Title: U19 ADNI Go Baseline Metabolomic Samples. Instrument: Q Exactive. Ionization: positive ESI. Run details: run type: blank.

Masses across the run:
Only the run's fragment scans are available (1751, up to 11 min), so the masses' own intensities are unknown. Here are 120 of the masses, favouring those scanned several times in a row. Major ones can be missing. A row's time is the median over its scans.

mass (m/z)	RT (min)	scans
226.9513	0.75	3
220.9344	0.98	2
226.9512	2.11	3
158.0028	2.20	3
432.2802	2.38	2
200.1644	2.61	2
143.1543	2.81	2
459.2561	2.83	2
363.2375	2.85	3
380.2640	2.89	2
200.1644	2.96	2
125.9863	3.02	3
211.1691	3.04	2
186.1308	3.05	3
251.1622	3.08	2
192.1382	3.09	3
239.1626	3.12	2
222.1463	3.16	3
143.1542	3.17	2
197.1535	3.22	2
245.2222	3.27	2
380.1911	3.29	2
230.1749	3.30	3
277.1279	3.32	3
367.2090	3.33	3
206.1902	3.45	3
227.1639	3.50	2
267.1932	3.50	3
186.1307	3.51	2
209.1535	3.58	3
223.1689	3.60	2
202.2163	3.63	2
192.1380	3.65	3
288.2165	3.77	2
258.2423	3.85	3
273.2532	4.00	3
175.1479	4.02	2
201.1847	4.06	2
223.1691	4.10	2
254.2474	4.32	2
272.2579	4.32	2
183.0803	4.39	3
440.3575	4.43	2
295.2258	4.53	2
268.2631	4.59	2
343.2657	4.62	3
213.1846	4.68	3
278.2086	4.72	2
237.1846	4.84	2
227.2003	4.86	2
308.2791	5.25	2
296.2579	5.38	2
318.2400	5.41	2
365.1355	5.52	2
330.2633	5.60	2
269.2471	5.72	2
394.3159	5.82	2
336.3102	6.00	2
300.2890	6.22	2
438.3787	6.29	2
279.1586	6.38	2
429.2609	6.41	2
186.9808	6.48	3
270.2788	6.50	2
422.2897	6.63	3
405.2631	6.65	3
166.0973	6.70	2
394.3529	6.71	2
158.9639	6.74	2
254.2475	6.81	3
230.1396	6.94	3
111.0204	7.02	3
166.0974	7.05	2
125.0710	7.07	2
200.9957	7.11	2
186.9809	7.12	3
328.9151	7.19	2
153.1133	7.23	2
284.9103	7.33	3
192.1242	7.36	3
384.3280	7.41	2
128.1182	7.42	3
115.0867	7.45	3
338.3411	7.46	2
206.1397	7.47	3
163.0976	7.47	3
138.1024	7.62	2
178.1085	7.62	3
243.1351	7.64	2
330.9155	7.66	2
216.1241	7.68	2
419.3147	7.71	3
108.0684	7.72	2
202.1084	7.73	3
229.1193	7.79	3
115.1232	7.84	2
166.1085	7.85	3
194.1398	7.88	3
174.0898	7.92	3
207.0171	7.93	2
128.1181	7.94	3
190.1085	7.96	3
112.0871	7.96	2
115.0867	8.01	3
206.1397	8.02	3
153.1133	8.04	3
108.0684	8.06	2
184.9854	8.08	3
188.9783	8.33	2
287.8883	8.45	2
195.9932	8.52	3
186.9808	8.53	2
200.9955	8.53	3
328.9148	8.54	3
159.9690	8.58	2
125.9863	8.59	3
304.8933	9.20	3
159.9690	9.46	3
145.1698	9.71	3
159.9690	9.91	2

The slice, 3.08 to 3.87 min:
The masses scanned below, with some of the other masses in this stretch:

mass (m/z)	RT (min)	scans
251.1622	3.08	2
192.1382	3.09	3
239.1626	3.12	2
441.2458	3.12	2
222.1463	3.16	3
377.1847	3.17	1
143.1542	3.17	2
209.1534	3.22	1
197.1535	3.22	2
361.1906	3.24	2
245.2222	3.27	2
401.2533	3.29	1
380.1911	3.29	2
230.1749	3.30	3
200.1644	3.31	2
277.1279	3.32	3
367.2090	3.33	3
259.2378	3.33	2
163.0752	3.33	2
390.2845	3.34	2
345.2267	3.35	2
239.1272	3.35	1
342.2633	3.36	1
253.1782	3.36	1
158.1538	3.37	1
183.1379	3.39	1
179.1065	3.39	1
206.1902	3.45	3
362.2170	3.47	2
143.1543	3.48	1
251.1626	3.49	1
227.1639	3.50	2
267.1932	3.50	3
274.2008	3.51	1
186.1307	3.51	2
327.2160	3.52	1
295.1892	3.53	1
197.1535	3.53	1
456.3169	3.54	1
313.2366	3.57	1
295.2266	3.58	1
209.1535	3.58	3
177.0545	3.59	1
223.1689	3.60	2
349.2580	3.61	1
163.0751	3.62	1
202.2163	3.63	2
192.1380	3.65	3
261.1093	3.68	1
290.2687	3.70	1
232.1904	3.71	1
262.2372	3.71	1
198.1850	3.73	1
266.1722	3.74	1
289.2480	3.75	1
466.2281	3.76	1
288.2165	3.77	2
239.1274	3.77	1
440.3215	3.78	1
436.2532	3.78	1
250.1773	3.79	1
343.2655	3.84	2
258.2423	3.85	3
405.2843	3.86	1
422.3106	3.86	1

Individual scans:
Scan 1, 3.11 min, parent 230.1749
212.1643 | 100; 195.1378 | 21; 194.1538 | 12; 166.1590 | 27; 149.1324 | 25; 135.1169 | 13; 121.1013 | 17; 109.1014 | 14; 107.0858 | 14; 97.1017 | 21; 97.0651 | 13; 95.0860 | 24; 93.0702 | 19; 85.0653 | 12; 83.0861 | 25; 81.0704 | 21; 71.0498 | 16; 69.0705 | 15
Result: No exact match. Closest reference: Dodecanedioic acid, O=C(O)CCCCCCCCCCC(=O)O ([M+H]+ 231.1591), shifted by -0.9840 (+HN -O). That gives C12H23NO3 ([M+H]+). Treat the relationship as a lead only.
Peaks: m/z 212.1643 C12H22NO2+ loss of H2O | m/z 195.1378 C12H19O2+ loss of H2O + NH3 | m/z 194.1538 C12H20NO+ loss of 2 H2O | m/z 166.1590 C11H20N+ loss of CH2O2 + H2O | m/z 149.1324 C11H17+ | m/z 135.1169 C10H15+ | m/z 121.1013 C9H13+ | m/z 109.1014 C8H13+ | m/z 107.0858 C8H11+ | m/z 97.1017 C7H13+ | m/z 97.0651 C6H9O+ | m/z 95.0860 C7H11+ | m/z 93.0702 C7H9+ | m/z 85.0653 C5H9O+ | m/z 83.0861 C6H11+ | m/z 81.0704 C6H9+ | m/z 71.0498 C4H7O+ | m/z 69.0705 C5H9+

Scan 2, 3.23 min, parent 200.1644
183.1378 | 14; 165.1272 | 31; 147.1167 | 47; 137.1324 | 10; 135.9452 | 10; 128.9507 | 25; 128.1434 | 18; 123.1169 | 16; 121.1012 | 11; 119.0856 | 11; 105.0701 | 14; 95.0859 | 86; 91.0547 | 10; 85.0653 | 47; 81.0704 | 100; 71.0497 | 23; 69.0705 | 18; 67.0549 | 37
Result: The ion is C11H22NO2+.
Peaks: m/z 183.1378 C11H19O2+ loss of NH3 | m/z 165.1272 C11H17O+ loss of H2O + NH3 | m/z 147.1167 C11H15+ loss of 2 H2O + NH3 | m/z 137.1324 C10H17+ loss of CH5NO2 | m/z 123.1169 C9H15+ loss of C2H7NO2 | m/z 121.1012 C9H13+ | m/z 119.0856 C9H11+ | m/z 105.0701 C8H9+ | m/z 95.0859 C7H11+ | m/z 91.0547 C7H7+ | m/z 85.0653 C5H9O+ | m/z 81.0704 C6H9+ | m/z 71.0497 C4H7O+ | m/z 69.0705 C5H9+ | m/z 67.0549 C5H7+

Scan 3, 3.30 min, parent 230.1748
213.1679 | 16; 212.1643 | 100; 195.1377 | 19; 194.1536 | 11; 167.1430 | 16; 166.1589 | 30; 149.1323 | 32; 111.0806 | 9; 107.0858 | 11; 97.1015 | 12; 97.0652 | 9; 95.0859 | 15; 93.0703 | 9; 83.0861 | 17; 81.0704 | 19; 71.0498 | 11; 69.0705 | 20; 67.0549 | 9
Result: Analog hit: Dodecanedioic acid | O=C(O)CCCCCCCCCCC(=O)O | [M+H]+ | delta -0.9840 | +HN -O. Likely C12H23NO3, observed as [M+H]+. The link is tentative.
Peaks: m/z 212.1643 C12H22NO2+ loss of H2O | m/z 195.1377 C12H19O2+ loss of H2O + NH3 | m/z 194.1536 C12H20NO+ loss of 2 H2O | m/z 167.1430 C11H19O+ loss of CH5NO2 | m/z 166.1589 C11H20N+ loss of CH2O2 + H2O | m/z 149.1323 C11H17+ | m/z 111.0806 C7H11O+ | m/z 107.0858 C8H11+ | m/z 97.1015 C7H13+ | m/z 97.0652 C6H9O+ | m/z 95.0859 C7H11+ | m/z 93.0703 C7H9+ | m/z 83.0861 C6H11+ | m/z 81.0704 C6H9+ | m/z 71.0498 C4H7O+ | m/z 69.0705 C5H9+ | m/z 67.0549 C5H7+

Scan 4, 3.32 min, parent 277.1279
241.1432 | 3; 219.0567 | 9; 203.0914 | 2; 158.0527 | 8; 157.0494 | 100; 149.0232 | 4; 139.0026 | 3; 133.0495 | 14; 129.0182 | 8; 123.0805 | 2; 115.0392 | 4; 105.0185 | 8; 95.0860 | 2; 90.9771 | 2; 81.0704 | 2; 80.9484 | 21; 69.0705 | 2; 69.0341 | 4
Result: Triethyl citrate, CCOC(=O)CC(O)(CC(=O)OCC)C(=O)OCC; C12H20O7, [M+H]+. No standard was run.
Chance of each structure for C12H20O7 [M+H]+: Triethyl citrate, CCOC(=O)CC(O)(CC(=O)OCC)C(=O)OCC (90%) | none of these (10%)
Peaks: m/z 157.0494 C7H9O4+ | m/z 149.0232 C8H5O3+ | m/z 133.0495 C5H9O4+ | m/z 129.0182 C5H5O4+ | m/z 105.0185 C3H5O4+

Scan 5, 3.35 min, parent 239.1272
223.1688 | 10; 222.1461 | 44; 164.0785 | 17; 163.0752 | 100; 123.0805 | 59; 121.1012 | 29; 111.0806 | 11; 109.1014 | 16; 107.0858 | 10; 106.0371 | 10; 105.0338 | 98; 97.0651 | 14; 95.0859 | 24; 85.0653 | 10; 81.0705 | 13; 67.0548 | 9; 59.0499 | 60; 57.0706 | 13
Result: Ion C13H19O4+, likely [M+H]+ of C13H18O4; structure open.
Peaks: m/z 163.0752 C10H11O2+ loss of C3H8O2 | m/z 123.0805 C8H11O+ | m/z 121.1012 C9H13+ | m/z 111.0806 C7H11O+ | m/z 109.1014 C8H13+ | m/z 107.0858 C8H11+ | m/z 105.0338 C7H5O+ | m/z 97.0651 C6H9O+ | m/z 95.0859 C7H11+ | m/z 85.0653 C5H9O+ | m/z 81.0705 C6H9+ | m/z 67.0548 C5H7+ | m/z 59.0499 C3H7O+ | m/z 57.0706 C4H9+

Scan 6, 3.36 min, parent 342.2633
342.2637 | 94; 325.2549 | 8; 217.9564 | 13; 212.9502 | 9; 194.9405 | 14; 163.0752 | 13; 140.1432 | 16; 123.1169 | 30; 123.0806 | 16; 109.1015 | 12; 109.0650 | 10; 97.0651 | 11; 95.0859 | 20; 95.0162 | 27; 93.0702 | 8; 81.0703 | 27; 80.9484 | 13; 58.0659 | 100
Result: Tentative composition C19H36NO4+.
Peaks: m/z 342.2637 precursor | m/z 163.0752 C10H11O2+ | m/z 140.1432 C9H18N+ | m/z 123.1169 C9H15+ | m/z 123.0806 C8H11O+ | m/z 109.1015 C8H13+ | m/z 109.0650 C7H9O+ | m/z 97.0651 C6H9O+ | m/z 95.0859 C7H11+ | m/z 93.0702 C7H9+ | m/z 81.0703 C6H9+ | m/z 58.0659 C3H8N+

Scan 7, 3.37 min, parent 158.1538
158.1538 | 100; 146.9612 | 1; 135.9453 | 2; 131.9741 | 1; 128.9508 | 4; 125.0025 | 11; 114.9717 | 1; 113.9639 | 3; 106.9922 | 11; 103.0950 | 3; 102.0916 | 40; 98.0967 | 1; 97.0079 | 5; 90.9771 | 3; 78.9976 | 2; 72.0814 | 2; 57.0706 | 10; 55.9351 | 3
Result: The ion is C9H20NO+.
Peaks: m/z 158.1538 precursor | m/z 102.0916 C5H12NO+ loss of C4H8 | m/z 72.0814 C4H10N+ loss of C5H10O | m/z 57.0706 C4H9+

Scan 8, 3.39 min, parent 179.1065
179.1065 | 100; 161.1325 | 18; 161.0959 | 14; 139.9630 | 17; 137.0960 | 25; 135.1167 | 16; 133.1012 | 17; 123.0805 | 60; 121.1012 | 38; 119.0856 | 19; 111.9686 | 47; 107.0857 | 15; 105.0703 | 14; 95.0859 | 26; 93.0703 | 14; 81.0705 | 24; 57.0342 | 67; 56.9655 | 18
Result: Ion C11H15O2+, likely [M+H]+ of C11H14O2; structure open.
Peaks: m/z 179.1065 precursor | m/z 161.0959 C11H13O+ loss of H2O | m/z 137.0960 C9H13O+ loss of C2H2O | m/z 135.1167 C10H15+ loss of CO2 | m/z 133.1012 C10H13+ loss of CH2O2 | m/z 123.0805 C8H11O+ loss of C3H4O | m/z 121.1012 C9H13+ loss of C2H2O2 | m/z 119.0856 C9H11+ loss of C2H4O2 | m/z 107.0857 C8H11+ loss of C3H4O2 | m/z 105.0703 C8H9+ loss of C3H6O2 | m/z 95.0859 C7H11+ loss of C4H4O2 | m/z 93.0703 C7H9+ loss of C4H6O2 | m/z 81.0705 C6H9+ loss of C5H6O2 | m/z 57.0342 C3H5O+

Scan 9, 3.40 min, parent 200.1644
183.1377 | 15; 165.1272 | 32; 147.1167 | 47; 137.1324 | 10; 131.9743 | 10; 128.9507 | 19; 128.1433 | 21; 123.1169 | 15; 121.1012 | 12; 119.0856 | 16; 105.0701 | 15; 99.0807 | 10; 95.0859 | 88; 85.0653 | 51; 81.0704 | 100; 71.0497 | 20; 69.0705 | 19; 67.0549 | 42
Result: The ion is C11H22NO2+.
Peaks: m/z 183.1377 C11H19O2+ loss of NH3 | m/z 165.1272 C11H17O+ loss of H2O + NH3 | m/z 147.1167 C11H15+ loss of 2 H2O + NH3 | m/z 137.1324 C10H17+ loss of CH5NO2 | m/z 123.1169 C9H15+ loss of C2H7NO2 | m/z 121.1012 C9H13+ | m/z 119.0856 C9H11+ | m/z 105.0701 C8H9+ | m/z 99.0807 C6H11O+ | m/z 95.0859 C7H11+ | m/z 85.0653 C5H9O+ | m/z 81.0704 C6H9+ | m/z 71.0497 C4H7O+ | m/z 69.0705 C5H9+ | m/z 67.0549 C5H7+

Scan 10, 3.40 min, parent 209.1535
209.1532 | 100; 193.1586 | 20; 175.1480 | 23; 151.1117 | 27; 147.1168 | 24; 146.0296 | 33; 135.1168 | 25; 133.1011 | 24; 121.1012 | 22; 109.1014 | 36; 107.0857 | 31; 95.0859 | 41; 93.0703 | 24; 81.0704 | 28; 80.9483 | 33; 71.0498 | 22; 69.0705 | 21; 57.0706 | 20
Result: The ion is C13H21O2+.
Peaks: m/z 209.1532 precursor | m/z 151.1117 C10H15O+ loss of C3H6O | m/z 147.1168 C11H15+ loss of C2H6O2 | m/z 135.1168 C10H15+ loss of C3H6O2 | m/z 133.1011 C10H13+ loss of C3H8O2 | m/z 121.1012 C9H13+ loss of C4H8O2 | m/z 109.1014 C8H13+ | m/z 107.0857 C8H11+ | m/z 95.0859 C7H11+ | m/z 93.0703 C7H9+ | m/z 81.0704 C6H9+ | m/z 71.0498 C4H7O+ | m/z 69.0705 C5H9+ | m/z 57.0706 C4H9+

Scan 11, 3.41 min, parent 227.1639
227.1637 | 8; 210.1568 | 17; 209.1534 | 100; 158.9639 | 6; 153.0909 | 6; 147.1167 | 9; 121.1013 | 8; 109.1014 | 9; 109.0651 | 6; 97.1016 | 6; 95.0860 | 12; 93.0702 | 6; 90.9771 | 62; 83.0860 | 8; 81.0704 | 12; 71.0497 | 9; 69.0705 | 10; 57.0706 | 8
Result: Ion C13H23O3+, likely [M+H]+ of C13H22O3; structure open.
Peaks: m/z 227.1637 precursor | m/z 209.1534 C13H21O2+ loss of H2O | m/z 153.0909 C9H13O2+ loss of C4H10O | m/z 147.1167 C11H15+ | m/z 121.1013 C9H13+ | m/z 109.1014 C8H13+ | m/z 109.0651 C7H9O+ | m/z 97.1016 C7H13+ | m/z 95.0860 C7H11+ | m/z 93.0702 C7H9+ | m/z 83.0860 C6H11+ | m/z 81.0704 C6H9+ | m/z 71.0497 C4H7O+ | m/z 69.0705 C5H9+ | m/z 57.0706 C4H9+

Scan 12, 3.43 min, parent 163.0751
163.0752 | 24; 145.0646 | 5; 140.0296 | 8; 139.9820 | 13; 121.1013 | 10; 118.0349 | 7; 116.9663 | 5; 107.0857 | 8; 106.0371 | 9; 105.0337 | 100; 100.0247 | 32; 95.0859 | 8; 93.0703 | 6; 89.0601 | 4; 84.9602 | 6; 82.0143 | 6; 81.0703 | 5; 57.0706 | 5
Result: Ion C10H11O2+, likely [M+H]+ of C10H10O2; structure open.
Chance of each structure: Benzoylacetone, CC(=O)CC(=O)c1ccccc1 as [M+H]+ (11%) | Allyl benzoate, C=CCOC(=O)c1ccccc1 as [M+H]+ (7%) | CC(C)C(=O)c1ccc(O)c(O)c1 as [M+H-H2O]+ (4%) | none of these (78%)
Peaks: m/z 163.0752 precursor | m/z 145.0646 C10H9O+ loss of H2O | m/z 107.0857 C8H11+ loss of C2O2 | m/z 105.0337 C7H5O+ loss of C3H6O | m/z 93.0703 C7H9+ loss of C3H2O2 | m/z 81.0703 C6H9+ loss of C4H2O2

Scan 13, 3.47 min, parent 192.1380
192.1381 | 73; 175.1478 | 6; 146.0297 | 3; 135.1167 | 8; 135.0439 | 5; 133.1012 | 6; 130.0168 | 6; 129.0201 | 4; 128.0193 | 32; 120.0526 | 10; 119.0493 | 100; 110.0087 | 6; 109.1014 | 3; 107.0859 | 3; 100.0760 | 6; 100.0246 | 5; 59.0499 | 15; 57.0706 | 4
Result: The ion is C12H18NO+.
Peaks: m/z 192.1381 precursor | m/z 135.1167 C10H15+ loss of C2H3NO | m/z 133.1012 C10H13+ loss of C2H5NO | m/z 119.0493 C8H7O+ loss of C4H11N | m/z 100.0760 C5H10NO+ loss of C7H8 | m/z 59.0499 C3H7O+

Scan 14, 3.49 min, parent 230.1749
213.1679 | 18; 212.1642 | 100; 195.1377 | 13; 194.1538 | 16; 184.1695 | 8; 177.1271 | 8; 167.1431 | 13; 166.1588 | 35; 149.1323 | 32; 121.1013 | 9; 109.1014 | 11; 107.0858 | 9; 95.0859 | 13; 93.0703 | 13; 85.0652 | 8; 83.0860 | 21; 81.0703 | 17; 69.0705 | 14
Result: Ion C12H24NO3+, likely [M+H]+ of C12H23NO3; structure open.
Chance of each structure for C12H23NO3 [M+H]+: 12-amino-12-oxododecanoic acid, NC(=O)CCCCCCCCCCC(=O)O (in silico) (21%) | none of these (79%)
Peaks: m/z 212.1642 C12H22NO2+ loss of H2O | m/z 195.1377 C12H19O2+ loss of H2O + NH3 | m/z 194.1538 C12H20NO+ loss of 2 H2O | m/z 184.1695 C11H22NO+ loss of CH2O2 | m/z 177.1271 C12H17O+ loss of 2 H2O + NH3 | m/z 167.1431 C11H19O+ loss of CH5NO2 | m/z 166.1588 C11H20N+ loss of CH2O2 + H2O | m/z 149.1323 C11H17+ | m/z 121.1013 C9H13+ | m/z 109.1014 C8H13+ | m/z 107.0858 C8H11+ | m/z 95.0859 C7H11+ | m/z 93.0703 C7H9+ | m/z 85.0652 C5H9O+ | m/z 83.0860 C6H11+ | m/z 81.0703 C6H9+ | m/z 69.0705 C5H9+

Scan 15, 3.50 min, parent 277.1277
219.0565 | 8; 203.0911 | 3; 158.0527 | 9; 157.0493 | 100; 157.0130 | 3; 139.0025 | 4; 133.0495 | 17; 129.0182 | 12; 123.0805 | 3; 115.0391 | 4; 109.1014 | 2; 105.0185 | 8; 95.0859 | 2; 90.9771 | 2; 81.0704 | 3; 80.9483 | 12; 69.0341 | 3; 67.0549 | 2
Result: Triethyl citrate, CCOC(=O)CC(O)(CC(=O)OCC)C(=O)OCC; C12H20O7, [M+H]+. No standard was run. Class: Carboxylic acids and derivatives.
Chance of each structure for C12H20O7 [M+H]+: Triethyl citrate, CCOC(=O)CC(O)(CC(=O)OCC)C(=O)OCC (92%) | none of these (8%)
Peaks: m/z 157.0493 C7H9O4+ | m/z 133.0495 C5H9O4+ | m/z 129.0182 C5H5O4+ | m/z 105.0185 C3H5O4+

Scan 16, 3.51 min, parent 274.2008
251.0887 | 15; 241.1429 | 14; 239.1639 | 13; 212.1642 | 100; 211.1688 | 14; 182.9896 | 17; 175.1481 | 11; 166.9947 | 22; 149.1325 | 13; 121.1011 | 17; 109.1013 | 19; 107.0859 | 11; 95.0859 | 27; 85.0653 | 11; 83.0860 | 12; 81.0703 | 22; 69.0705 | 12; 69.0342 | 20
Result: The ion is C14H28NO4+.
Peaks: m/z 239.1639 C14H23O3+ loss of H2O + NH3 | m/z 212.1642 C12H22NO2+ loss of C2H6O2 | m/z 211.1688 C13H23O2+ loss of CH5NO2 | m/z 175.1481 C13H19+ | m/z 149.1325 C11H17+ | m/z 121.1011 C9H13+ | m/z 109.1013 C8H13+ | m/z 107.0859 C8H11+ | m/z 95.0859 C7H11+ | m/z 85.0653 C5H9O+ | m/z 83.0860 C6H11+ | m/z 81.0703 C6H9+ | m/z 69.0705 C5H9+ | m/z 69.0342 C4H5O+

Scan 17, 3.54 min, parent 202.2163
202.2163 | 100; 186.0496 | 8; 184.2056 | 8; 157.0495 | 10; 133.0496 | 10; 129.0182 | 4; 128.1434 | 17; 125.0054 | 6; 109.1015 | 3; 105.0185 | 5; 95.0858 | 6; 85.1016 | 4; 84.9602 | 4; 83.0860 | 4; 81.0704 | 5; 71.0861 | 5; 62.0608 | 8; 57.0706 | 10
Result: Ion C12H28NO+, likely [M+H]+ of C12H27NO; structure open.
Peaks: m/z 202.2163 precursor | m/z 184.2056 C12H26N+ loss of H2O | m/z 128.1434 C8H18N+ loss of C4H10O | m/z 109.1015 C8H13+ | m/z 95.0858 C7H11+ | m/z 85.1016 C6H13+ | m/z 83.0860 C6H11+ | m/z 81.0704 C6H9+ | m/z 71.0861 C5H11+ | m/z 62.0608 C2H8NO+ | m/z 57.0706 C4H9+

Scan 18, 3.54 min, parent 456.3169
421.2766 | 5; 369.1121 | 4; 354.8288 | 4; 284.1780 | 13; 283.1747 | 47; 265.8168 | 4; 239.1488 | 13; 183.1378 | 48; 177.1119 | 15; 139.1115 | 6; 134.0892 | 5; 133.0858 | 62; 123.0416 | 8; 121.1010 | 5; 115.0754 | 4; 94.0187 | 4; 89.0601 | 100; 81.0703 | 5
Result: Small ions: 133.0858 C6H13O3+, 121.1010 C9H13+, 89.0601 C4H9O2+. Possible markers: 133.0858 (polyethylene glycol unit), 89.0601 (polyethylene glycol unit). Ranked ion formulas (unconfirmed): C21H46NO9+, score 0.17. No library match.

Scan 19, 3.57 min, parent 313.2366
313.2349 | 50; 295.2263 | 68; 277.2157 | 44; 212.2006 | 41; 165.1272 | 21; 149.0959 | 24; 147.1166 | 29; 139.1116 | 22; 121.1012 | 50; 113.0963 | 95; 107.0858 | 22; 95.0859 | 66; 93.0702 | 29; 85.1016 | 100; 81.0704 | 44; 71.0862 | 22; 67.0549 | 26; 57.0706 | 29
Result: Neutral losses: H2O to 295.2263, 2 H2O to 277.2157. Small ions: 139.1116 C9H15O+, 121.1012 C9H13+, 113.0963 C7H13O+, 107.0858 C8H11+, 95.0859 C7H11+, 93.0702 C7H9+, 85.1016 C6H13+, 81.0704 C6H9+, 71.0862 C5H11+. No formula scored well. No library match.

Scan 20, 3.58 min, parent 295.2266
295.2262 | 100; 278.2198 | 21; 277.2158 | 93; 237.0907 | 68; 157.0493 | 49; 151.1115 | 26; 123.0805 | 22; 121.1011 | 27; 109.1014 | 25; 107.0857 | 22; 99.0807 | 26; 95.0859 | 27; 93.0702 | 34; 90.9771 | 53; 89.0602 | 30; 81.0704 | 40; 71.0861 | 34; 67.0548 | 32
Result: The ion is C18H31O3+.
Peaks: m/z 295.2262 precursor | m/z 277.2158 C18H29O2+ loss of H2O | m/z 151.1115 C10H15O+ | m/z 123.0805 C8H11O+ | m/z 121.1011 C9H13+ | m/z 109.1014 C8H13+ | m/z 107.0857 C8H11+ | m/z 99.0807 C6H11O+ | m/z 95.0859 C7H11+ | m/z 93.0702 C7H9+ | m/z 81.0704 C6H9+ | m/z 71.0861 C5H11+ | m/z 67.0548 C5H7+

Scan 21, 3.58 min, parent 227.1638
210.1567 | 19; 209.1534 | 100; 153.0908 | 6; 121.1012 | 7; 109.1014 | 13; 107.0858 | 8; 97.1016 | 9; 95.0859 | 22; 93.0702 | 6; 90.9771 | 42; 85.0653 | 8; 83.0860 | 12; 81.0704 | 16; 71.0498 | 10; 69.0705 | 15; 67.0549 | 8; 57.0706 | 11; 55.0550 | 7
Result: Ion C13H23O3+, likely [M+H]+ of C13H22O3; structure open.
Peaks: m/z 209.1534 C13H21O2+ loss of H2O | m/z 153.0908 C9H13O2+ loss of C4H10O | m/z 121.1012 C9H13+ | m/z 109.1014 C8H13+ | m/z 107.0858 C8H11+ | m/z 97.1016 C7H13+ | m/z 95.0859 C7H11+ | m/z 93.0702 C7H9+ | m/z 85.0653 C5H9O+ | m/z 83.0860 C6H11+ | m/z 81.0704 C6H9+ | m/z 71.0498 C4H7O+ | m/z 69.0705 C5H9+ | m/z 67.0549 C5H7+ | m/z 57.0706 C4H9+ | m/z 55.0550 C4H7+

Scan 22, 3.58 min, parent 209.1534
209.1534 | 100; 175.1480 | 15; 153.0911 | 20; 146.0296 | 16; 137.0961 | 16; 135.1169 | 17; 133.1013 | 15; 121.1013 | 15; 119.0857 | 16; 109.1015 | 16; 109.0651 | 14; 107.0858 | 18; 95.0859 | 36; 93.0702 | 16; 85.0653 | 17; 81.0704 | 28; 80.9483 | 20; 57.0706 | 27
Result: The ion is C13H21O2+.
Peaks: m/z 209.1534 precursor | m/z 153.0911 C9H13O2+ loss of C4H8 | m/z 137.0961 C9H13O+ loss of C4H8O | m/z 135.1169 C10H15+ loss of C3H6O2 | m/z 133.1013 C10H13+ loss of C3H8O2 | m/z 121.1013 C9H13+ loss of C4H8O2 | m/z 119.0857 C9H11+ loss of C4H10O2 | m/z 109.1015 C8H13+ | m/z 109.0651 C7H9O+ | m/z 107.0858 C8H11+ | m/z 95.0859 C7H11+ | m/z 93.0702 C7H9+ | m/z 85.0653 C5H9O+ | m/z 81.0704 C6H9+ | m/z 57.0706 C4H9+

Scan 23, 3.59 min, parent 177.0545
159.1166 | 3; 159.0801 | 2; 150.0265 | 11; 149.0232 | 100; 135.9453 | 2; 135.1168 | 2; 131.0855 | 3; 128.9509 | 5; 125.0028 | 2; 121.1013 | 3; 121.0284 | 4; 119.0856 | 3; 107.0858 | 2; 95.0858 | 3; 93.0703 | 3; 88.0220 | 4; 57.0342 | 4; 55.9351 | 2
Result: Tentatively Monoethyl phthalate, CCOC(=O)c1ccccc1C(=O)O or a related isomer (C10H10O4, [M+H-H2O]+). The call may need more than this one scan.
Chance of each structure for C10H10O4 [M+H-H2O]+: Monoethyl phthalate, CCOC(=O)c1ccccc1C(=O)O (40%) | none of these (60%)
Peaks: m/z 149.0232 C8H5O3+ loss of C2H4 | m/z 121.0284 C7H5O2+ loss of C3H4O | m/z 57.0342 C3H5O+

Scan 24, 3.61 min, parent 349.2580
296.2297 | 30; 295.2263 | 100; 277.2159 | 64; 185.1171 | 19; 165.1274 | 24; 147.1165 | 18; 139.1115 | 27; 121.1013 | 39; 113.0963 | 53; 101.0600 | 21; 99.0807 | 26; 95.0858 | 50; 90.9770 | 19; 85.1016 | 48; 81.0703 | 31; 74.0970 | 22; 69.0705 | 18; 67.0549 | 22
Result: Ion C18H37O6+, likely [M+H]+ of C18H36O6; structure open.
Chance of each structure for C18H36O6 [M+H]+: 9,10,12,13-Tetrahydroxyoctadecanoic acid, CCCCCC(O)C(O)CC(O)C(O)CCCCCCCC(=O)O (34%) | Tetrasclerol E, CCCC(O)C(O)CCC(O)C(O)CCCCCCCCC(=O)O (6%) | none of these (60%)
Peaks: m/z 277.2159 C18H29O2+ | m/z 185.1171 C10H17O3+ | m/z 165.1274 C11H17O+ | m/z 147.1165 C11H15+ | m/z 139.1115 C9H15O+ | m/z 121.1013 C9H13+ | m/z 113.0963 C7H13O+ | m/z 101.0600 C5H9O2+ | m/z 99.0807 C6H11O+ | m/z 95.0858 C7H11+ | m/z 85.1016 C6H13+ | m/z 81.0703 C6H9+ | m/z 69.0705 C5H9+ | m/z 67.0549 C5H7+

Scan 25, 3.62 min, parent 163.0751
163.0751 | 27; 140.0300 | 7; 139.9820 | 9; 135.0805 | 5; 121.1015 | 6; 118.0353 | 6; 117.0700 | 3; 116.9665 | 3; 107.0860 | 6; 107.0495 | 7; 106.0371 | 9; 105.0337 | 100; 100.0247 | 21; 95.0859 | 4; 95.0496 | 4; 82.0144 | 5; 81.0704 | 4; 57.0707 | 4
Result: The ion is C10H11O2+.
Peaks: m/z 163.0751 precursor | m/z 135.0805 C9H11O+ loss of CO | m/z 107.0860 C8H11+ loss of C2O2 | m/z 107.0495 C7H7O+ loss of C3H4O | m/z 105.0337 C7H5O+ loss of C3H6O | m/z 81.0704 C6H9+ loss of C4H2O2

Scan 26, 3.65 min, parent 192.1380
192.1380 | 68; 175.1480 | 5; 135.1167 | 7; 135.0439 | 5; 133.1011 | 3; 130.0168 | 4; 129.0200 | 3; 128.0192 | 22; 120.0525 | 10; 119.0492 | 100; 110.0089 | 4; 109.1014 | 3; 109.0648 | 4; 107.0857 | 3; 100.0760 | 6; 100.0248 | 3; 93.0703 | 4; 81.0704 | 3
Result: The ion is C12H18NO+.
Peaks: m/z 192.1380 precursor | m/z 135.1167 C10H15+ loss of C2H3NO | m/z 119.0492 C8H7O+ loss of C4H11N | m/z 100.0760 C5H10NO+ loss of C7H8

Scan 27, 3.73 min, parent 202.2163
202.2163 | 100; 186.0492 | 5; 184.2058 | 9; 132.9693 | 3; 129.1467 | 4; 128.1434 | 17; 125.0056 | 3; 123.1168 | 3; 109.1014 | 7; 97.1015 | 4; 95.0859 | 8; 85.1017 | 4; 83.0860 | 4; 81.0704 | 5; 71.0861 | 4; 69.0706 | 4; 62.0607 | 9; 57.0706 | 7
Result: Ion C12H28NO+, likely [M+H]+ of C12H27NO; structure open.
Peaks: m/z 202.2163 precursor | m/z 184.2058 C12H26N+ loss of H2O | m/z 128.1434 C8H18N+ loss of C4H10O | m/z 109.1014 C8H13+ | m/z 97.1015 C7H13+ | m/z 95.0859 C7H11+ | m/z 85.1017 C6H13+ | m/z 83.0860 C6H11+ | m/z 81.0704 C6H9+ | m/z 71.0861 C5H11+ | m/z 69.0706 C5H9+ | m/z 62.0607 C2H8NO+ | m/z 57.0706 C4H9+

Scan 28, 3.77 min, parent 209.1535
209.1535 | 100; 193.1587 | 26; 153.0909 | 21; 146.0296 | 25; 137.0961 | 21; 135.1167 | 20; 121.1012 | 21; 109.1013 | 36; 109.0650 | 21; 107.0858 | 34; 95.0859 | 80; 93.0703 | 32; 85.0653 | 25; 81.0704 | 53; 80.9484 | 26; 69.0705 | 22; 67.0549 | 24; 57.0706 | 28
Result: The ion is C13H21O2+.
Peaks: m/z 209.1535 precursor | m/z 153.0909 C9H13O2+ loss of C4H8 | m/z 137.0961 C9H13O+ loss of C4H8O | m/z 135.1167 C10H15+ loss of C3H6O2 | m/z 121.1012 C9H13+ loss of C4H8O2 | m/z 109.1013 C8H13+ | m/z 109.0650 C7H9O+ | m/z 107.0858 C8H11+ | m/z 95.0859 C7H11+ | m/z 93.0703 C7H9+ | m/z 85.0653 C5H9O+ | m/z 81.0704 C6H9+ | m/z 69.0705 C5H9+ | m/z 67.0549 C5H7+ | m/z 57.0706 C4H9+

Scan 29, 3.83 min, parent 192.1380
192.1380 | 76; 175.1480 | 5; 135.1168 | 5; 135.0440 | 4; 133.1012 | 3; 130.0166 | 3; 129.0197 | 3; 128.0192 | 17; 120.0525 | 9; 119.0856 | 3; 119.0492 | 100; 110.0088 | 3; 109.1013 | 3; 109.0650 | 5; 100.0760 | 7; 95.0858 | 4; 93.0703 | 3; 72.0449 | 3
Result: The ion is C12H18NO+.
Peaks: m/z 192.1380 precursor | m/z 135.1168 C10H15+ loss of C2H3NO | m/z 119.0492 C8H7O+ loss of C4H11N | m/z 109.0650 C7H9O+ loss of C5H9N | m/z 100.0760 C5H10NO+ loss of C7H8 | m/z 95.0858 C7H11+ loss of C5H7NO

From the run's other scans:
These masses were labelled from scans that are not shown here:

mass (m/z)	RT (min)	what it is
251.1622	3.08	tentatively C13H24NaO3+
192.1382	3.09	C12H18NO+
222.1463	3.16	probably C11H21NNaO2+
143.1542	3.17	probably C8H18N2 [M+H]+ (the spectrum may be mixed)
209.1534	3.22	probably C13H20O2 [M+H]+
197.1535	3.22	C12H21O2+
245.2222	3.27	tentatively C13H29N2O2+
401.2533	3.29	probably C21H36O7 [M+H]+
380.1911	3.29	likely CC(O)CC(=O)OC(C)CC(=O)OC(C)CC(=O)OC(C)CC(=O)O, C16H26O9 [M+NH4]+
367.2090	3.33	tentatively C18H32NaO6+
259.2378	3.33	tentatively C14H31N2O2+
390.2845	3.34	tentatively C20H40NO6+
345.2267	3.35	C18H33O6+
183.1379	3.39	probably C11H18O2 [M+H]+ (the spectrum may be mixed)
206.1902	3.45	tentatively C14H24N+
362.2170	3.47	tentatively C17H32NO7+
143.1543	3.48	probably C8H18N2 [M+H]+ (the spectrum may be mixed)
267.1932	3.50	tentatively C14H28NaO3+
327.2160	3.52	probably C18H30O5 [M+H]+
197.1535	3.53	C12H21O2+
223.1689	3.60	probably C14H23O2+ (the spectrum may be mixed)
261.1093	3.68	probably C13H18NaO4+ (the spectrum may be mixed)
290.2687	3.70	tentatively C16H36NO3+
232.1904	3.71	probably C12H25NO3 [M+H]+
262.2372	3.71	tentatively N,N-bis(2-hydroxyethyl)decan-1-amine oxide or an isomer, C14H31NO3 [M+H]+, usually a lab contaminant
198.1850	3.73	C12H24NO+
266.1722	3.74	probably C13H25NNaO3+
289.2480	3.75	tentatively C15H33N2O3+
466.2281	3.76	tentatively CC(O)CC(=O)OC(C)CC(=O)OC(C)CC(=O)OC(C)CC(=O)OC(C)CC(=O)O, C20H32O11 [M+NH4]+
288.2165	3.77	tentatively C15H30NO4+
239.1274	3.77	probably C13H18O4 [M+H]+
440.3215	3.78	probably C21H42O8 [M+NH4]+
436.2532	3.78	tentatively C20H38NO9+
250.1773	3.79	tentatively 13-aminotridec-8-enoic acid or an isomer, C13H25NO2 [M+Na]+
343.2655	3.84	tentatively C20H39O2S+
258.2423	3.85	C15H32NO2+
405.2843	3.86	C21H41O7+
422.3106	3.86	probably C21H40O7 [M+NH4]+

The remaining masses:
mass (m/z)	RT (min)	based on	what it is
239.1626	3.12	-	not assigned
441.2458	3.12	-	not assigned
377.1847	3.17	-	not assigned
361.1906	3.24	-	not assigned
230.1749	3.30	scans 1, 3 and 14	probably C12H23NO3 [M+H]+
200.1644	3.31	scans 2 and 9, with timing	probably [M+NH4]+ of the molecule that gives 183.1379 (C11H18O2)
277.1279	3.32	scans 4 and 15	Triethyl citrate, C12H20O7 [M+H]+, usually a lab contaminant
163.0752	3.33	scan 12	probably C10H10O2 [M+H]+
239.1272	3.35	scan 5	probably C13H18O4 [M+H]+
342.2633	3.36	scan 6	tentatively C19H36NO4+
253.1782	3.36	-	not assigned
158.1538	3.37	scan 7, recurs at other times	C9H20NO+ (perhaps background, or a peak's tail)
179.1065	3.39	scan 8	probably C11H14O2 [M+H]+
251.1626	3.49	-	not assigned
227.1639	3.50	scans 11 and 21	probably C13H22O3 [M+H]+
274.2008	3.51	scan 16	C14H28NO4+
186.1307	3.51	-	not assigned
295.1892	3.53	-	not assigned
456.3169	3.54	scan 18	not assigned
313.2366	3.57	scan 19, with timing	probably [M+H-2H2O]+ of the molecule that gives 349.2580 (C18H36O6)
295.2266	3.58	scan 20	C18H31O3+
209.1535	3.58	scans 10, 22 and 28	C13H21O2+
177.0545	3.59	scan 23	tentatively Monoethyl phthalate or an isomer, C10H10O4 [M+H-H2O]+, usually a lab contaminant
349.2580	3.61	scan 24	probably C18H36O6 [M+H]+
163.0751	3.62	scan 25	C10H11O2+
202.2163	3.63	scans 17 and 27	probably C12H27NO [M+H]+
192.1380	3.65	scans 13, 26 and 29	C12H18NO+

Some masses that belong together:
- At 3.39 min, 2 masses probably come from one molecule, C11H18O2: 183.1379 [M+H]+ and 200.1644 [M+NH4]+.
- At 3.61 min, 2 masses probably come from one molecule, C18H36O6: 349.2580 [M+H]+ and 313.2366 [M+H-2H2O]+.